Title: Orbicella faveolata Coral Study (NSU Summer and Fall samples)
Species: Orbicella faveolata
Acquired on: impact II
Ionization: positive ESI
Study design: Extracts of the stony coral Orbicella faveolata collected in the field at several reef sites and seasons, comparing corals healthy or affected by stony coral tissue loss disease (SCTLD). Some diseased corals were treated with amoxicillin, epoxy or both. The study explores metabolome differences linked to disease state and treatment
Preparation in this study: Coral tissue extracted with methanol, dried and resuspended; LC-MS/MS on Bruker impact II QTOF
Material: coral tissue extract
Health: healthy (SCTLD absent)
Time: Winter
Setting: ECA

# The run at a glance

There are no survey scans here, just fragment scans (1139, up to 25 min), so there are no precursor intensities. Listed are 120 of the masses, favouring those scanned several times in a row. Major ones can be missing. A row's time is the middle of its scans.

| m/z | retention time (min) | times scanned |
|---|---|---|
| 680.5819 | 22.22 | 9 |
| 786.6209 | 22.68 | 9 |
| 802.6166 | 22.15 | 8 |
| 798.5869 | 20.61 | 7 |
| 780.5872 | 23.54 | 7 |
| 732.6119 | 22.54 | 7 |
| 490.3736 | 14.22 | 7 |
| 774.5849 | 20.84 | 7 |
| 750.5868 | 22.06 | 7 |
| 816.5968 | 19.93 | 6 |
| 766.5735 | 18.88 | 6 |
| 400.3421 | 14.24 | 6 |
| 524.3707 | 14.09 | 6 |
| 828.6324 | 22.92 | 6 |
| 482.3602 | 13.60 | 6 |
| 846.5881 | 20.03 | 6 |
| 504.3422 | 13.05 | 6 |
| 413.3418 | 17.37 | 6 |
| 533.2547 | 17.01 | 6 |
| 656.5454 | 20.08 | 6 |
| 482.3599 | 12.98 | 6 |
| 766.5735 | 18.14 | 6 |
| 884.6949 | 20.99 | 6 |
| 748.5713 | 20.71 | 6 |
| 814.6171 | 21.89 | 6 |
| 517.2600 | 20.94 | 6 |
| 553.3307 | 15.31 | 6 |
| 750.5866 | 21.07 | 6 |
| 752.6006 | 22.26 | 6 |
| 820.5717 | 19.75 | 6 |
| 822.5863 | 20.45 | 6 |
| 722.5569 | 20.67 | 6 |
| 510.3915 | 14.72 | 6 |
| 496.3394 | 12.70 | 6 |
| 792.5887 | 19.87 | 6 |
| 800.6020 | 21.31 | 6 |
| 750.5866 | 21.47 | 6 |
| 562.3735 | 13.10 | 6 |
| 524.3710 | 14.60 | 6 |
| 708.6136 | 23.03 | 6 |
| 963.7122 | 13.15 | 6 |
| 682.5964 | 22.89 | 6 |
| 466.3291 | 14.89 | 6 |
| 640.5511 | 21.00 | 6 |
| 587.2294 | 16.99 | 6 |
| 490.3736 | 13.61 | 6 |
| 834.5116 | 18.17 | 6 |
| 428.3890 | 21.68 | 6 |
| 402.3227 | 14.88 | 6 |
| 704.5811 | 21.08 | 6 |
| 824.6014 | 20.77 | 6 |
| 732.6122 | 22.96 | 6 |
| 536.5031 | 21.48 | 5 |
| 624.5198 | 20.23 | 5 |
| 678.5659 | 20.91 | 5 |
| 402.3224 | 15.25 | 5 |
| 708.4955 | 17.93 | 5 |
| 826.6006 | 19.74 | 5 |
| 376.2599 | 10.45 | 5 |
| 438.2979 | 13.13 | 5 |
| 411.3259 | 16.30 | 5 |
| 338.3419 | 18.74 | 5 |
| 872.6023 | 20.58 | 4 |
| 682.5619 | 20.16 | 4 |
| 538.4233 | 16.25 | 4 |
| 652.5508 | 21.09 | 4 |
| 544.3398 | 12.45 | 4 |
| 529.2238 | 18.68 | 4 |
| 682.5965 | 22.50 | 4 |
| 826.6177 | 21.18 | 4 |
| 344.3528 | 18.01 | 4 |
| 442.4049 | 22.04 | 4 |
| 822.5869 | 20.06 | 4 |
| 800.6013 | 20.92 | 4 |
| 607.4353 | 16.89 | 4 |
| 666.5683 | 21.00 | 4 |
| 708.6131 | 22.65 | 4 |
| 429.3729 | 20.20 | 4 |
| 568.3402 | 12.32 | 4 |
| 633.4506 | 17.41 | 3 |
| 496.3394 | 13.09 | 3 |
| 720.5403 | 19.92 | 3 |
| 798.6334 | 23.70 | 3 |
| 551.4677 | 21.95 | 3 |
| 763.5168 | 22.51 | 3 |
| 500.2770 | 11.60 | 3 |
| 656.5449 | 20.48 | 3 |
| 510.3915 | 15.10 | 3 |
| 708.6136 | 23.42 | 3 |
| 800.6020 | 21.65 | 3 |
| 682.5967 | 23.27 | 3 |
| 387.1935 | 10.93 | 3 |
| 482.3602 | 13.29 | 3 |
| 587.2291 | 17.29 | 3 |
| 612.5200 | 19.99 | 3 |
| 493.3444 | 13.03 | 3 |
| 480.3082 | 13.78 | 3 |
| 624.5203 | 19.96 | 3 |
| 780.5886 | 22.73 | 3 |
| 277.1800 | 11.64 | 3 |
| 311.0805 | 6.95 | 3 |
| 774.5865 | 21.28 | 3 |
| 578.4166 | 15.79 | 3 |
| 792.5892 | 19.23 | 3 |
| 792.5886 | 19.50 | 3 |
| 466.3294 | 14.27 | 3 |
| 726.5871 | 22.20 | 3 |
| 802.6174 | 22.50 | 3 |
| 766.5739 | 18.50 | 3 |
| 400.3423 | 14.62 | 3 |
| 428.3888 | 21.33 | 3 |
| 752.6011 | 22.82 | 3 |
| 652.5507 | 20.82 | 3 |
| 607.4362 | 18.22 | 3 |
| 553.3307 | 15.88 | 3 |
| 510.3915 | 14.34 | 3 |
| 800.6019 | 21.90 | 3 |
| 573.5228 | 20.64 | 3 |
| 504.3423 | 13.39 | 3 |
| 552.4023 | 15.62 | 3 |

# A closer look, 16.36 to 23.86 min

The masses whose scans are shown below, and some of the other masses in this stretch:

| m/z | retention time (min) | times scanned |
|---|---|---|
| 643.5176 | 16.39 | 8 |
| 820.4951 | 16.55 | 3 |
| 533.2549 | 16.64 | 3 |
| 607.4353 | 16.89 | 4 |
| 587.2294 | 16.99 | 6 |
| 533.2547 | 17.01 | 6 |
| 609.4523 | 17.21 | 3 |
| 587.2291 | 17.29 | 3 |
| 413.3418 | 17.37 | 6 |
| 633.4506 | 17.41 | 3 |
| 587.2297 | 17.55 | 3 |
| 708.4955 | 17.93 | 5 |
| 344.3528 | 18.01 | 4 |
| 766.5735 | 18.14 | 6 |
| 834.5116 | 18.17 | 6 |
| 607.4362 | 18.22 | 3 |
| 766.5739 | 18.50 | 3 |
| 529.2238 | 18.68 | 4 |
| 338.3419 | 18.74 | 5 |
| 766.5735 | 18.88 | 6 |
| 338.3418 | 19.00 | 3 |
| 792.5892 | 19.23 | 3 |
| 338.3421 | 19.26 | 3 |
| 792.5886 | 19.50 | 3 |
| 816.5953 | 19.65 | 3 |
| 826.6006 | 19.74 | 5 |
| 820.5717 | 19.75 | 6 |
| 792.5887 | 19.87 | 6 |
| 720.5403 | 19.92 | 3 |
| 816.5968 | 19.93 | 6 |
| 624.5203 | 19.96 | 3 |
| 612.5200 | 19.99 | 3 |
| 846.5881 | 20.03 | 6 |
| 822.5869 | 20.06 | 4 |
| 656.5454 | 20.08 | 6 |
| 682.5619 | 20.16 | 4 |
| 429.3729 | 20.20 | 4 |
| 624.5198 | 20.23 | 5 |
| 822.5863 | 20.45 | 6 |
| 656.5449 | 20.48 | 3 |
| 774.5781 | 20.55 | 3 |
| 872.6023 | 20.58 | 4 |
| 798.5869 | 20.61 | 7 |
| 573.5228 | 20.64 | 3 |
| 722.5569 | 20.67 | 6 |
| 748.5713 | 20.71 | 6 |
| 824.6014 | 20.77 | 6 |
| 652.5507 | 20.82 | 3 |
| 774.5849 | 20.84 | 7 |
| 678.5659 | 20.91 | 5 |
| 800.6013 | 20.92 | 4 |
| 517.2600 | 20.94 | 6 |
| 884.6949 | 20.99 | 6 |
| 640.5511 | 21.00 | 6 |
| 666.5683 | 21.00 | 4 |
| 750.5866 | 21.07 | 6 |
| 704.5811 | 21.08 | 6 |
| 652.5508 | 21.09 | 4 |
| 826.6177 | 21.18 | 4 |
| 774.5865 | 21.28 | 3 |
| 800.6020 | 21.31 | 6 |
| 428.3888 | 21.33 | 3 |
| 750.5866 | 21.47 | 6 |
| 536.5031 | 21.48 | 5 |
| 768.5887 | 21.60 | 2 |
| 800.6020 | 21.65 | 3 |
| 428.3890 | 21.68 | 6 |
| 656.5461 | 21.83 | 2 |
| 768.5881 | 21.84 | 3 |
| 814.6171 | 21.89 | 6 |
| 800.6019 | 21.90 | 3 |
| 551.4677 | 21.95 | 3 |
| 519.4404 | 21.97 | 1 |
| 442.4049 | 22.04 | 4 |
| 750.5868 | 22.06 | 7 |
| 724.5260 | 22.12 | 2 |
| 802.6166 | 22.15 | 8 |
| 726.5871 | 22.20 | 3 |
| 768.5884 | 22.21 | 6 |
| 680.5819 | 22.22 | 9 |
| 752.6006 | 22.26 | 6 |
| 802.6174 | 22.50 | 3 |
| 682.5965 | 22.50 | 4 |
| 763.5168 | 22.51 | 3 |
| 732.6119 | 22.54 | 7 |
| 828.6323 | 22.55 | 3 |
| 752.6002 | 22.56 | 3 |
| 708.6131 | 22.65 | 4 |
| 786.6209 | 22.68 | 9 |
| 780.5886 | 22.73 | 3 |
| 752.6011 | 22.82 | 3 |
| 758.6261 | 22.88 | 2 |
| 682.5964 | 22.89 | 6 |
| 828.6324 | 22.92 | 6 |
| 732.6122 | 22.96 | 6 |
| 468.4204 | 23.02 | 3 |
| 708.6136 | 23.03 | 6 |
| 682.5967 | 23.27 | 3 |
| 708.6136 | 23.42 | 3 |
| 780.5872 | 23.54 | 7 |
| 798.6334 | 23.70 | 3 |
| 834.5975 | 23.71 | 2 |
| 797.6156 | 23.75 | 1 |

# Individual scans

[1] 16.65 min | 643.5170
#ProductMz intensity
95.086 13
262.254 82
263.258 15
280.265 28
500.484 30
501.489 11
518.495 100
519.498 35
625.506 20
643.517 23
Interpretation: [M+H]+ of C36H71N2O5P; a weak lead is CCCCCCCCCC=CCCC=CC(O)C(COP(=O)(O)CCN)NC(=O)CCCCCCCCCCCCCCC or something close to it.
Assigned peaks: 95.086 C7H11+; 262.254 C18H32N+; 500.484 C34H62NO+; 518.495 C34H64NO2+; 625.506 C36H70N2O4P+ (H2O lost); 643.517 C36H72N2O5P+ (precursor)

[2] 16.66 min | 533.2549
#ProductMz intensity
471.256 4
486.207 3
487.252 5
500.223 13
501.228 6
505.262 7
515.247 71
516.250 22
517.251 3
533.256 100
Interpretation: Likely formula C33H32N4O3 ([M+H]+, ion C33H33N4O3+). Likely class: Tetrapyrroles and derivatives.
Assigned peaks: 471.256 C32H31N4+ (CH2O3 lost); 487.252 C32H31N4O+ (CH2O2 lost); 500.223 C32H28N4O2+•; 505.262 C32H33N4O2+ (CO lost); 515.247 C33H31N4O2+ (H2O lost); 533.256 C33H33N4O3+ (precursor)

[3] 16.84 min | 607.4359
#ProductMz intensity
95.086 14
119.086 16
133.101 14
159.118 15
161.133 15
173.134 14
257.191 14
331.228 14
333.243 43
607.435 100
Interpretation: Tentative composition C39H59O5+.
Assigned peaks: 95.086 C7H11+; 119.086 C9H11+; 133.101 C10H13+; 159.118 C12H15+; 161.133 C12H17+; 257.191 C18H25O+; 331.228 C21H31O3+; 333.243 C21H33O3+; 607.435 C39H59O5+ (precursor)

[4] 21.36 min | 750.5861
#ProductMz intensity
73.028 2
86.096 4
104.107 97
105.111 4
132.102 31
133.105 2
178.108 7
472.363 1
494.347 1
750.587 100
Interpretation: Ion formula C44H80NO8+; adduct and structure open.
Assigned peaks: 86.096 C5H12N+; 104.107 C5H14NO+; 132.102 C6H14NO2+; 178.108 C7H16NO4+; 750.587 C44H80NO8+ (precursor)

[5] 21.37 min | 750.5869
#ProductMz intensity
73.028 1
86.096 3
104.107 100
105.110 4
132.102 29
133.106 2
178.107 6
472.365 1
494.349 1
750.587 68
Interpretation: Ion formula C44H80NO8+; adduct and structure open. Likely class: Glycerolipids.
Assigned peaks: 104.107 C5H14NO+; 132.102 C6H14NO2+; 178.107 C7H16NO4+; 750.587 C44H80NO8+ (precursor)

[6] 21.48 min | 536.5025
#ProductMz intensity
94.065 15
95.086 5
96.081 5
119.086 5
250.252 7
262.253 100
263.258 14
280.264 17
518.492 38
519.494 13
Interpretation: Likely formula C34H65NO3 ([M+H]+, ion C34H66NO3+). Likely class: Sphingolipids.
Assigned peaks: 94.065 C6H8N+; 95.086 C7H11+; 96.081 C6H10N+; 119.086 C9H11+; 262.253 C18H32N+; 280.264 C18H34NO+; 518.492 C34H64NO2+ (H2O lost)

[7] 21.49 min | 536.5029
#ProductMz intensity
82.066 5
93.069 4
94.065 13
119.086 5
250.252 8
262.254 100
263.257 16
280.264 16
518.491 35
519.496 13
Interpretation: Likely formula C34H65NO3 ([M+H]+, ion C34H66NO3+).
Assigned peaks: 82.066 C5H8N+; 94.065 C6H8N+; 119.086 C9H11+; 250.252 C17H32N+; 262.254 C18H32N+; 280.264 C18H34NO+

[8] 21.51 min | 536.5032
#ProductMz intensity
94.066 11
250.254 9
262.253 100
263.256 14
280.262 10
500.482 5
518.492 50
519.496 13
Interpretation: Likely formula C34H65NO3 ([M+H]+, ion C34H66NO3+). Likely class: Sphingolipids.
Assigned peaks: 94.066 C6H8N+; 250.254 C17H32N+; 262.253 C18H32N+; 500.482 C34H62NO+ (2 H2O lost)

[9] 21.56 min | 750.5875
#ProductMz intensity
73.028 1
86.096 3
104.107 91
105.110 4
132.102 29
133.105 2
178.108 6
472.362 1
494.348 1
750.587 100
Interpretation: Ion formula C44H80NO8+; adduct and structure open. Likely class: Glycerolipids.
Assigned peaks: 104.107 C5H14NO+; 132.102 C6H14NO2+; 178.108 C7H16NO4+; 750.587 C44H80NO8+ (precursor)

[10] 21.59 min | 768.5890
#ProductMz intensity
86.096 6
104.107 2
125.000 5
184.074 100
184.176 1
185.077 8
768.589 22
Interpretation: ether phosphatidylcholine; PC O-36:4; C44H82NO7P; [M+H]+. Only the total of carbons and double bonds is known.
Assigned peaks: 86.096 C5H12N+; 125.000 C2H6O4P+; 768.589 C44H83NO7P+ (precursor)

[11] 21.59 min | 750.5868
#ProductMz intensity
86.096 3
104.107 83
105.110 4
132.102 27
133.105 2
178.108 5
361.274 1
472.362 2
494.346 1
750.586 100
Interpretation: Ion formula C44H80NO8+; adduct and structure open. Likely class: Glycerolipids.
Assigned peaks: 104.107 C5H14NO+; 132.102 C6H14NO2+; 178.108 C7H16NO4+; 750.586 C44H80NO8+ (precursor)

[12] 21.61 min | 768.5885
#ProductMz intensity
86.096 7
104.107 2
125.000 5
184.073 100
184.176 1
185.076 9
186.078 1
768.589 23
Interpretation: Lipid: PC O-36:4 (C44H82NO7P, [M+H]+).
Assigned peaks: 86.096 C5H12N+; 125.000 C2H6O4P+; 768.589 C44H83NO7P+ (precursor)

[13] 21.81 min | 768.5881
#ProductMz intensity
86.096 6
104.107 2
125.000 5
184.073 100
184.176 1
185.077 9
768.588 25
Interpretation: ether phosphatidylcholine; PC O-36:4; C44H82NO7P; [M+H]+.
Assigned peaks: 86.096 C5H12N+; 125.000 C2H6O4P+; 768.588 C44H83NO7P+ (precursor)

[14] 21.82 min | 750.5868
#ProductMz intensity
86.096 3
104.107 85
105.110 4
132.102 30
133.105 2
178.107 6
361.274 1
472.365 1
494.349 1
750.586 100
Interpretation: Ion formula C44H80NO8+; adduct and structure open. Likely class: Glycerolipids.
Assigned peaks: 104.107 C5H14NO+; 132.102 C6H14NO2+; 178.107 C7H16NO4+; 750.586 C44H80NO8+ (precursor)

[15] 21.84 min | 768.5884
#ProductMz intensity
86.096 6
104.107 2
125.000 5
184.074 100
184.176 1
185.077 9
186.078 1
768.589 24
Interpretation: ether phosphatidylcholine; PC O-36:4; C44H82NO7P; [M+H]+.
Assigned peaks: 86.096 C5H12N+; 125.000 C2H6O4P+; 768.589 C44H83NO7P+ (precursor)

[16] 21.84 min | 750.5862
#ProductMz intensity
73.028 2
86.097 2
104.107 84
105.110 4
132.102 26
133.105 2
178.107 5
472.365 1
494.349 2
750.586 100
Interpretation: Ion formula C44H80NO8+; adduct and structure open. Likely class: Glycerolipids.
Assigned peaks: 104.107 C5H14NO+; 132.102 C6H14NO2+; 178.107 C7H16NO4+; 750.586 C44H80NO8+ (precursor)

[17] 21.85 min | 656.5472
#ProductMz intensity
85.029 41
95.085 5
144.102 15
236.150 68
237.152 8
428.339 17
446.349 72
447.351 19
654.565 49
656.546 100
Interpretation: Level 3: DGTS 28:0 | C38H73NO7 | [M+H]+. Sum composition; the individual chains are not resolved.
Assigned peaks: 85.029 C4H5O2+; 95.085 C7H11+; 144.102 C7H14NO2+; 236.150 C10H22NO5+; 428.339 C24H46NO5+; 446.349 C24H48NO6+; 656.546 C38H74NO7+ (precursor)

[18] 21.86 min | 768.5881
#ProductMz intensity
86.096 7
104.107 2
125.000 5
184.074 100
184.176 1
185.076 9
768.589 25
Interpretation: ether phosphatidylcholine; PC O-36:4; C44H82NO7P; [M+H]+. Sum composition; the individual chains are not resolved.
Assigned peaks: 86.096 C5H12N+; 125.000 C2H6O4P+; 768.589 C44H83NO7P+ (precursor)

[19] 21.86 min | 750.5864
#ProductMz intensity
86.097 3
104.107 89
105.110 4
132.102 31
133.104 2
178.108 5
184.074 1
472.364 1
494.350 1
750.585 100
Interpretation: Ion formula C44H80NO8+; adduct and structure open. Likely class: Glycerolipids.
Assigned peaks: 104.107 C5H14NO+; 132.102 C6H14NO2+; 178.108 C7H16NO4+; 750.585 C44H80NO8+ (precursor)

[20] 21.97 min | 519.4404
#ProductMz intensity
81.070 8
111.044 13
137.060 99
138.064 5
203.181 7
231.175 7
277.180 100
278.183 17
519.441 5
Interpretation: The ion is best explained as C33H59O4+.
Assigned peaks: 81.070 C6H9+; 111.044 C6H7O2+; 137.060 C8H9O2+; 203.181 C15H23+; 231.175 C16H23O+; 277.180 C17H25O3+; 519.441 C33H59O4+ (precursor)

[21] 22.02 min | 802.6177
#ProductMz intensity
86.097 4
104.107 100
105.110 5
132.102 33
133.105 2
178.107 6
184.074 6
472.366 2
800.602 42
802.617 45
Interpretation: Likely formula C48H83NO8 ([M+H]+, ion C48H84NO8+). Likely class: Glycerolipids.
Assigned peaks: 104.107 C5H14NO+; 132.102 C6H14NO2+; 178.107 C7H16NO4+; 802.617 C48H84NO8+ (precursor)

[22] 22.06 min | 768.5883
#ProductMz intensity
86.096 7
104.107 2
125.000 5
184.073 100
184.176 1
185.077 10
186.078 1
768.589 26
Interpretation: Level 3: PC O-36:4 | C44H82NO7P | [M+H]+. Only the total of carbons and double bonds is known.
Assigned peaks: 86.096 C5H12N+; 125.000 C2H6O4P+; 768.589 C44H83NO7P+ (precursor)

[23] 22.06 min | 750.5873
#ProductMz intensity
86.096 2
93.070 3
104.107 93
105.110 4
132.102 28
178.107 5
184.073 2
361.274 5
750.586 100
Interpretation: Ion formula C44H80NO8+; adduct and structure open. Likely class: Glycerolipids.
Assigned peaks: 104.107 C5H14NO+; 132.102 C6H14NO2+; 178.107 C7H16NO4+; 361.274 C23H37O3+; 750.586 C44H80NO8+ (precursor)

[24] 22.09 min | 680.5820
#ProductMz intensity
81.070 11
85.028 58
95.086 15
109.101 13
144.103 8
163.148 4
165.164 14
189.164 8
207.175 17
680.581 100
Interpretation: Level 4: C41H78NO6+.
Assigned peaks: 81.070 C6H9+; 85.028 C4H5O2+; 95.086 C7H11+; 109.101 C8H13+; 163.148 C12H19+; 165.164 C12H21+; 189.164 C14H21+; 207.175 C14H23O+; 680.581 C41H78NO6+ (precursor)

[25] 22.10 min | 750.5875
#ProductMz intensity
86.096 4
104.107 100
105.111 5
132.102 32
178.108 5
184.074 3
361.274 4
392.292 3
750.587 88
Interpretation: Ion formula C44H80NO8+; adduct and structure open. Likely class: Glycerolipids.
Assigned peaks: 86.096 C5H12N+; 104.107 C5H14NO+; 132.102 C6H14NO2+; 178.108 C7H16NO4+; 361.274 C23H37O3+; 750.587 C44H80NO8+ (precursor)

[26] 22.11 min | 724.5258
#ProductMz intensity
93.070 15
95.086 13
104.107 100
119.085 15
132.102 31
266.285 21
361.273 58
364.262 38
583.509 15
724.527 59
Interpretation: Ion formula C41H75NO7P+; adduct and structure open. Likely class: Glycerophospholipids.
Assigned peaks: 93.070 C7H9+; 95.086 C7H11+; 104.107 C5H14NO+; 119.085 C9H11+; 132.102 C6H14NO2+; 266.285 C18H36N+; 361.273 C23H37O3+; 364.262 C18H39NO4P+; 583.509 C39H67O3+; 724.527 C41H75NO7P+ (precursor)

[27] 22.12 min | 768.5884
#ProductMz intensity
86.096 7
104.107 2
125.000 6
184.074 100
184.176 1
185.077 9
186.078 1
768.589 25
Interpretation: [M+H]+ of PC O-36:4, C44H82NO7P (rule-based lipid annotation).
Assigned peaks: 86.096 C5H12N+; 125.000 C2H6O4P+; 768.589 C44H83NO7P+ (precursor)

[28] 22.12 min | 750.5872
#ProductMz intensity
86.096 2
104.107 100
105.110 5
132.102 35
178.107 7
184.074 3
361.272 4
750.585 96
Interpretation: Ion formula C44H80NO8+; adduct and structure open. Likely class: Glycerolipids.
Assigned peaks: 104.107 C5H14NO+; 132.102 C6H14NO2+; 178.107 C7H16NO4+; 750.585 C44H80NO8+ (precursor)

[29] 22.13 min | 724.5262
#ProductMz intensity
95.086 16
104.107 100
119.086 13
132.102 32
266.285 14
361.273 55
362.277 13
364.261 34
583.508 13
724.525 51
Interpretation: Ion formula C41H75NO7P+; adduct and structure open. Likely class: Glycerophospholipids.
Assigned peaks: 95.086 C7H11+; 104.107 C5H14NO+; 119.086 C9H11+; 132.102 C6H14NO2+; 266.285 C18H36N+; 361.273 C23H37O3+; 364.261 C18H39NO4P+; 583.508 C39H67O3+; 724.525 C41H75NO7P+ (precursor)

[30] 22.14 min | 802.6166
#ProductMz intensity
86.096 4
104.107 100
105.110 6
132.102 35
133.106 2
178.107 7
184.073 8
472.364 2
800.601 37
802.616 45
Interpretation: Likely formula C48H83NO8 ([M+H]+, ion C48H84NO8+).
Assigned peaks: 86.096 C5H12N+; 104.107 C5H14NO+; 132.102 C6H14NO2+; 178.107 C7H16NO4+; 802.616 C48H84NO8+ (precursor)

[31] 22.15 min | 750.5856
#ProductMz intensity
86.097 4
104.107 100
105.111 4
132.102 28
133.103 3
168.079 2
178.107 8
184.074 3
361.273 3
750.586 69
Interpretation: Ion formula C44H80NO8+; adduct and structure open. Likely class: Glycerolipids.
Assigned peaks: 104.107 C5H14NO+; 132.102 C6H14NO2+; 178.107 C7H16NO4+; 750.586 C44H80NO8+ (precursor)

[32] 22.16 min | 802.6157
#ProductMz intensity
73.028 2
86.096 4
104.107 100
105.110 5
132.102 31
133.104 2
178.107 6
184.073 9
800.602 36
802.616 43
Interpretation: Likely formula C48H83NO8 ([M+H]+, ion C48H84NO8+). Likely class: Glycerolipids.
Assigned peaks: 104.107 C5H14NO+; 132.102 C6H14NO2+; 178.107 C7H16NO4+; 802.616 C48H84NO8+ (precursor)

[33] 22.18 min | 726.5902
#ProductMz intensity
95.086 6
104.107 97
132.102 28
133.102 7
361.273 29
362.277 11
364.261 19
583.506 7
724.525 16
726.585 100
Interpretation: Likely formula C42H79NO8 ([M+H]+, ion C42H80NO8+). Likely class: Glycerolipids.
Assigned peaks: 95.086 C7H11+; 104.107 C5H14NO+; 132.102 C6H14NO2+; 133.102 C10H13+; 361.273 C23H37O3+; 364.261 C22H36O4+•; 726.585 C42H80NO8+ (precursor)

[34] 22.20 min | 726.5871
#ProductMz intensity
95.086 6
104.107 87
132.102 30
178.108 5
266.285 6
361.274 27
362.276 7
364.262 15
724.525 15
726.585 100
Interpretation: Likely formula C42H79NO8 ([M+H]+, ion C42H80NO8+). Likely class: Glycerolipids.
Assigned peaks: 95.086 C7H11+; 104.107 C5H14NO+; 132.102 C6H14NO2+; 178.108 C7H16NO4+; 266.285 C18H36N+; 361.274 C23H37O3+; 364.262 C22H36O4+•; 726.585 C42H80NO8+ (precursor)

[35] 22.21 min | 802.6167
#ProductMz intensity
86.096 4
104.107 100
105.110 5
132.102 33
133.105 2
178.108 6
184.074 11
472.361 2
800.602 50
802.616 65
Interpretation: Likely formula C48H83NO8 ([M+H]+, ion C48H84NO8+). Likely class: Glycerolipids.
Assigned peaks: 104.107 C5H14NO+; 132.102 C6H14NO2+; 178.108 C7H16NO4+; 802.616 C48H84NO8+ (precursor)

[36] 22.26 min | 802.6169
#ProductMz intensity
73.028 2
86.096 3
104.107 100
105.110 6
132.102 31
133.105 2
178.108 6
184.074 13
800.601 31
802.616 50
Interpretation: Likely formula C48H83NO8 ([M+H]+, ion C48H84NO8+). Likely class: Glycerolipids.
Assigned peaks: 104.107 C5H14NO+; 132.102 C6H14NO2+; 178.108 C7H16NO4+; 802.616 C48H84NO8+ (precursor)

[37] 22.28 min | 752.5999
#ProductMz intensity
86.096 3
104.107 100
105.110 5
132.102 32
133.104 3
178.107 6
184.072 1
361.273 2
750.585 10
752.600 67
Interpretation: Tentative: DGCC 34:2 (C44H81NO8, [M+H]+). Compound class: DGCC betaine lipid.
Assigned peaks: 104.107 C5H14NO+; 132.102 C6H14NO2+; 178.107 C7H16NO4+; 752.600 C44H82NO8+ (precursor)

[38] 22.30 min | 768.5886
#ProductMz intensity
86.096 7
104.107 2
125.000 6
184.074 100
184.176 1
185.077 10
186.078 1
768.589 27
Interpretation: ether phosphatidylcholine; PC O-36:4; C44H82NO7P; [M+H]+.
Assigned peaks: 86.096 C5H12N+; 125.000 C2H6O4P+; 768.589 C44H83NO7P+ (precursor)

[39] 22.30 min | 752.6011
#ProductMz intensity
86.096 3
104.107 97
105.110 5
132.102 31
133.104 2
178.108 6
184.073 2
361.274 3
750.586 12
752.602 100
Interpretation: Tentative composition C44H82NO8+.
Assigned peaks: 104.107 C5H14NO+; 132.102 C6H14NO2+; 178.108 C7H16NO4+; 752.602 C44H82NO8+ (precursor)

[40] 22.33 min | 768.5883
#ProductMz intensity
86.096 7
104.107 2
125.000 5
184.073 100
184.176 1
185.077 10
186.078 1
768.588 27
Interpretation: ether phosphatidylcholine; PC O-36:4; C44H82NO7P; [M+H]+.
Assigned peaks: 86.096 C5H12N+; 125.000 C2H6O4P+; 768.588 C44H83NO7P+ (precursor)

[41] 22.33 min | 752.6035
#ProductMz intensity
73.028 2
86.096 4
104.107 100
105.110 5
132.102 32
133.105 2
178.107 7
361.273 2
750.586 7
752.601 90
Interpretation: Tentative composition C44H82NO8+.
Assigned peaks: 104.107 C5H14NO+; 132.102 C6H14NO2+; 178.107 C7H16NO4+; 752.601 C44H82NO8+ (precursor)

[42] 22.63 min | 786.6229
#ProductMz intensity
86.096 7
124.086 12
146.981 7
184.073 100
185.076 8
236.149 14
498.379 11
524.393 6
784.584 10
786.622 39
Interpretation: Level 3: DGTS 38:5 | C48H83NO7 | [M+H]+.
Assigned peaks: 236.149 C10H22NO5+; 498.379 C28H52NO6+; 786.622 C48H84NO7+ (precursor)

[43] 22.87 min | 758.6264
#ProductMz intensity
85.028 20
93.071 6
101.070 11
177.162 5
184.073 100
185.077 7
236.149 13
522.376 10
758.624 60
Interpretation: By mass alone: 93.071 C7H9+, 85.028 C4H5O2+.

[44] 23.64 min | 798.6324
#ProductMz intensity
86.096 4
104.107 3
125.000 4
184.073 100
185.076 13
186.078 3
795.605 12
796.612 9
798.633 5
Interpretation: Lipid: PC O-38:3 (C46H88NO7P, [M+H]+).

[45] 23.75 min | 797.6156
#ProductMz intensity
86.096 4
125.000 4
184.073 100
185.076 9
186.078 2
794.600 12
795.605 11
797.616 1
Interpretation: Ion formula C45H86N2O7P+; adduct and structure open. This ion alone may not settle the call.

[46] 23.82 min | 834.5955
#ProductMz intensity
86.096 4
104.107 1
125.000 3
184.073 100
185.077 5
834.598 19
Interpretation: [M+H]+ of PC 40:6, C48H84NO8P.

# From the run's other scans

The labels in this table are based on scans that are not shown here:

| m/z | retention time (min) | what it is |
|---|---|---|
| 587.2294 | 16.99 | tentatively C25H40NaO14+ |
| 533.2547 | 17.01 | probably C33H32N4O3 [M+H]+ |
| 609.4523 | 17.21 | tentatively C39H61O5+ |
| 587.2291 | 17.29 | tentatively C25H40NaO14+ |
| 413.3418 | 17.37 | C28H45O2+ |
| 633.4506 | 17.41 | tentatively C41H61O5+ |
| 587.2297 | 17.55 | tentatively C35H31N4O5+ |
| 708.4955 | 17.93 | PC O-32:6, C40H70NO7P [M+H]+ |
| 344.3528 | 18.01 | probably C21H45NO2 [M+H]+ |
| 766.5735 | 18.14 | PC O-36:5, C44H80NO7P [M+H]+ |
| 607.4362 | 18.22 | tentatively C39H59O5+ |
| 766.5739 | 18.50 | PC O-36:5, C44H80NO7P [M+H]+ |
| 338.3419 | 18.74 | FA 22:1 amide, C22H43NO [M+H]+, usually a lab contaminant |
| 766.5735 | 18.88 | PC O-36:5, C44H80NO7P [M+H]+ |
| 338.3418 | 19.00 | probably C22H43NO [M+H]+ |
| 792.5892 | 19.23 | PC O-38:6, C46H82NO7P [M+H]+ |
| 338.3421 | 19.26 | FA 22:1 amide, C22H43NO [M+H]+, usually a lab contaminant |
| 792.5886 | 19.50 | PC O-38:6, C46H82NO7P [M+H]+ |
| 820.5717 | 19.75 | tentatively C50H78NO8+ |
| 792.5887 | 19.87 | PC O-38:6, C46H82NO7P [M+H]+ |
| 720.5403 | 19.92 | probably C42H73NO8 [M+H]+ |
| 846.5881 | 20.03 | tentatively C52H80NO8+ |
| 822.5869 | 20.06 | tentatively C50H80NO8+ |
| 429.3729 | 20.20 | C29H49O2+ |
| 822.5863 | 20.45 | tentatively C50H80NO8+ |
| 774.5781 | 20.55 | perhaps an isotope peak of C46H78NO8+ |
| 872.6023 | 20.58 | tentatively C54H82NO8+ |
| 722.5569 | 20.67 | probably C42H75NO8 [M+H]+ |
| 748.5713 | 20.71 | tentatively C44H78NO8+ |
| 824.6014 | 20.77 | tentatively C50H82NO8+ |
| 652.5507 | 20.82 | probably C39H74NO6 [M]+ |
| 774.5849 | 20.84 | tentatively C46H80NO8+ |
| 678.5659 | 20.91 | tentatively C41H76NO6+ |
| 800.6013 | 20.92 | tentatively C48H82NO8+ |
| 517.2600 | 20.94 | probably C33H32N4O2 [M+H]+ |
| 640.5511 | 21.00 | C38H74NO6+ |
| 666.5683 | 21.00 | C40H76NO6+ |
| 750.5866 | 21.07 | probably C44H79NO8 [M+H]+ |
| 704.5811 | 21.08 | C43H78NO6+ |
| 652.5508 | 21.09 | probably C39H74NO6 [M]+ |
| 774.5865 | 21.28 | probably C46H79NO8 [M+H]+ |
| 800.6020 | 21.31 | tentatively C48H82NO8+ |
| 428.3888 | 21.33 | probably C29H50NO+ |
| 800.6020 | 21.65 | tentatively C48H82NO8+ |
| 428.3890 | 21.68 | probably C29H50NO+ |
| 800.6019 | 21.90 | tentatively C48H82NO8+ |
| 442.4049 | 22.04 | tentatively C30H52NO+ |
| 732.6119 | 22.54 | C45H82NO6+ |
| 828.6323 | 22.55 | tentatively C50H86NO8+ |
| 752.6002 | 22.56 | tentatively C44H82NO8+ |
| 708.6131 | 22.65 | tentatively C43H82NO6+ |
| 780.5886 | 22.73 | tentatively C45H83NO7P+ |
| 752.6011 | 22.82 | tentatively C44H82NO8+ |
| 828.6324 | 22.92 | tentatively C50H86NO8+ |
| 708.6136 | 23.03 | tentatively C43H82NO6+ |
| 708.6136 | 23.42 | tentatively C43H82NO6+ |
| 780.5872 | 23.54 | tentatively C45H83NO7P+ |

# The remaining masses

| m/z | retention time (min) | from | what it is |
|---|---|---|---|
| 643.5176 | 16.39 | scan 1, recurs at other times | tentatively CCCCCCCCCC=CCCC=CC(O)C(COP(=O)(O)CCN)NC(=O)CCCCCCCCCCCCCCC or an isomer, C36H71N2O5P [M+H]+ (perhaps background, or a peak's tail) |
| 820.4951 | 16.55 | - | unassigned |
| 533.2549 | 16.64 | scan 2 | probably C33H32N4O3 [M+H]+ |
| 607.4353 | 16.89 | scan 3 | tentatively C39H59O5+ |
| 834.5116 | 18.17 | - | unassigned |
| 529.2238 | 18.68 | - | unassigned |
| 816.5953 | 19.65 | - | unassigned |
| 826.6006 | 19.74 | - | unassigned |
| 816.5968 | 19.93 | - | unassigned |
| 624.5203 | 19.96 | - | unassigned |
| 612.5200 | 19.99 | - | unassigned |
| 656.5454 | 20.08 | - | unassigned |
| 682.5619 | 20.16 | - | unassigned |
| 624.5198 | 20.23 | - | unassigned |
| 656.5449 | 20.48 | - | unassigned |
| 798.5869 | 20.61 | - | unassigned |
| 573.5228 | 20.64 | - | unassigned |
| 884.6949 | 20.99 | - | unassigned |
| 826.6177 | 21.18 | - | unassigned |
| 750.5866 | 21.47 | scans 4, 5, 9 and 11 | C44H80NO8+ |
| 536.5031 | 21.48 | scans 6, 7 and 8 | probably C34H65NO3 [M+H]+ |
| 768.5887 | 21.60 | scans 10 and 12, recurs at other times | PC O-36:4, C44H82NO7P [M+H]+ (perhaps background, or a peak's tail) |
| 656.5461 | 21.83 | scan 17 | DGTS 28:0, C38H73NO7 [M+H]+ |
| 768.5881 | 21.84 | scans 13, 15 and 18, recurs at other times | PC O-36:4, C44H82NO7P [M+H]+ (perhaps background, or a peak's tail) |
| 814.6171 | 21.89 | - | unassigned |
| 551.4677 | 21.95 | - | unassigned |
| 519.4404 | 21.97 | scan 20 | C33H59O4+ |
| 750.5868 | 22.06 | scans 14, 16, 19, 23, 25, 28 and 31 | C44H80NO8+ |
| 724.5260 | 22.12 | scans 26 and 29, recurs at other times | C41H75NO7P+ (perhaps background, or a peak's tail) |
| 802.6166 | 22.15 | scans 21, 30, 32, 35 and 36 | probably C48H83NO8 [M+H]+ |
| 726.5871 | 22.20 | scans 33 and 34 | probably C42H79NO8 [M+H]+ |
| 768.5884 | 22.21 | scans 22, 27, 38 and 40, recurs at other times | PC O-36:4, C44H82NO7P [M+H]+ (perhaps background, or a peak's tail) |
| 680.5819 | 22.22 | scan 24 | C41H78NO6+ |
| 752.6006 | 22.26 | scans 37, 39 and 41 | tentatively DGCC 34:2 or an isomer, C44H81NO8 [M+H]+ |
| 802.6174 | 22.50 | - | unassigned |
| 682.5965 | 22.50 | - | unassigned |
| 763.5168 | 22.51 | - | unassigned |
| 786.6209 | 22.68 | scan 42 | DGTS 38:5, C48H83NO7 [M+H]+ |
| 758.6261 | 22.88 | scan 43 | unassigned |
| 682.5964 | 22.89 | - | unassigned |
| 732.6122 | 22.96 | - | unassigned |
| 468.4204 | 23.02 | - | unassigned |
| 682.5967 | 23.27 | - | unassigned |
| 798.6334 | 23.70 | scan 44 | PC O-38:3, C46H88NO7P [M+H]+ |
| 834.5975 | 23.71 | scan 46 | PC 40:6, C48H84NO8P [M+H]+ |
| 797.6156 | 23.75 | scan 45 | probably C45H86N2O7P+ |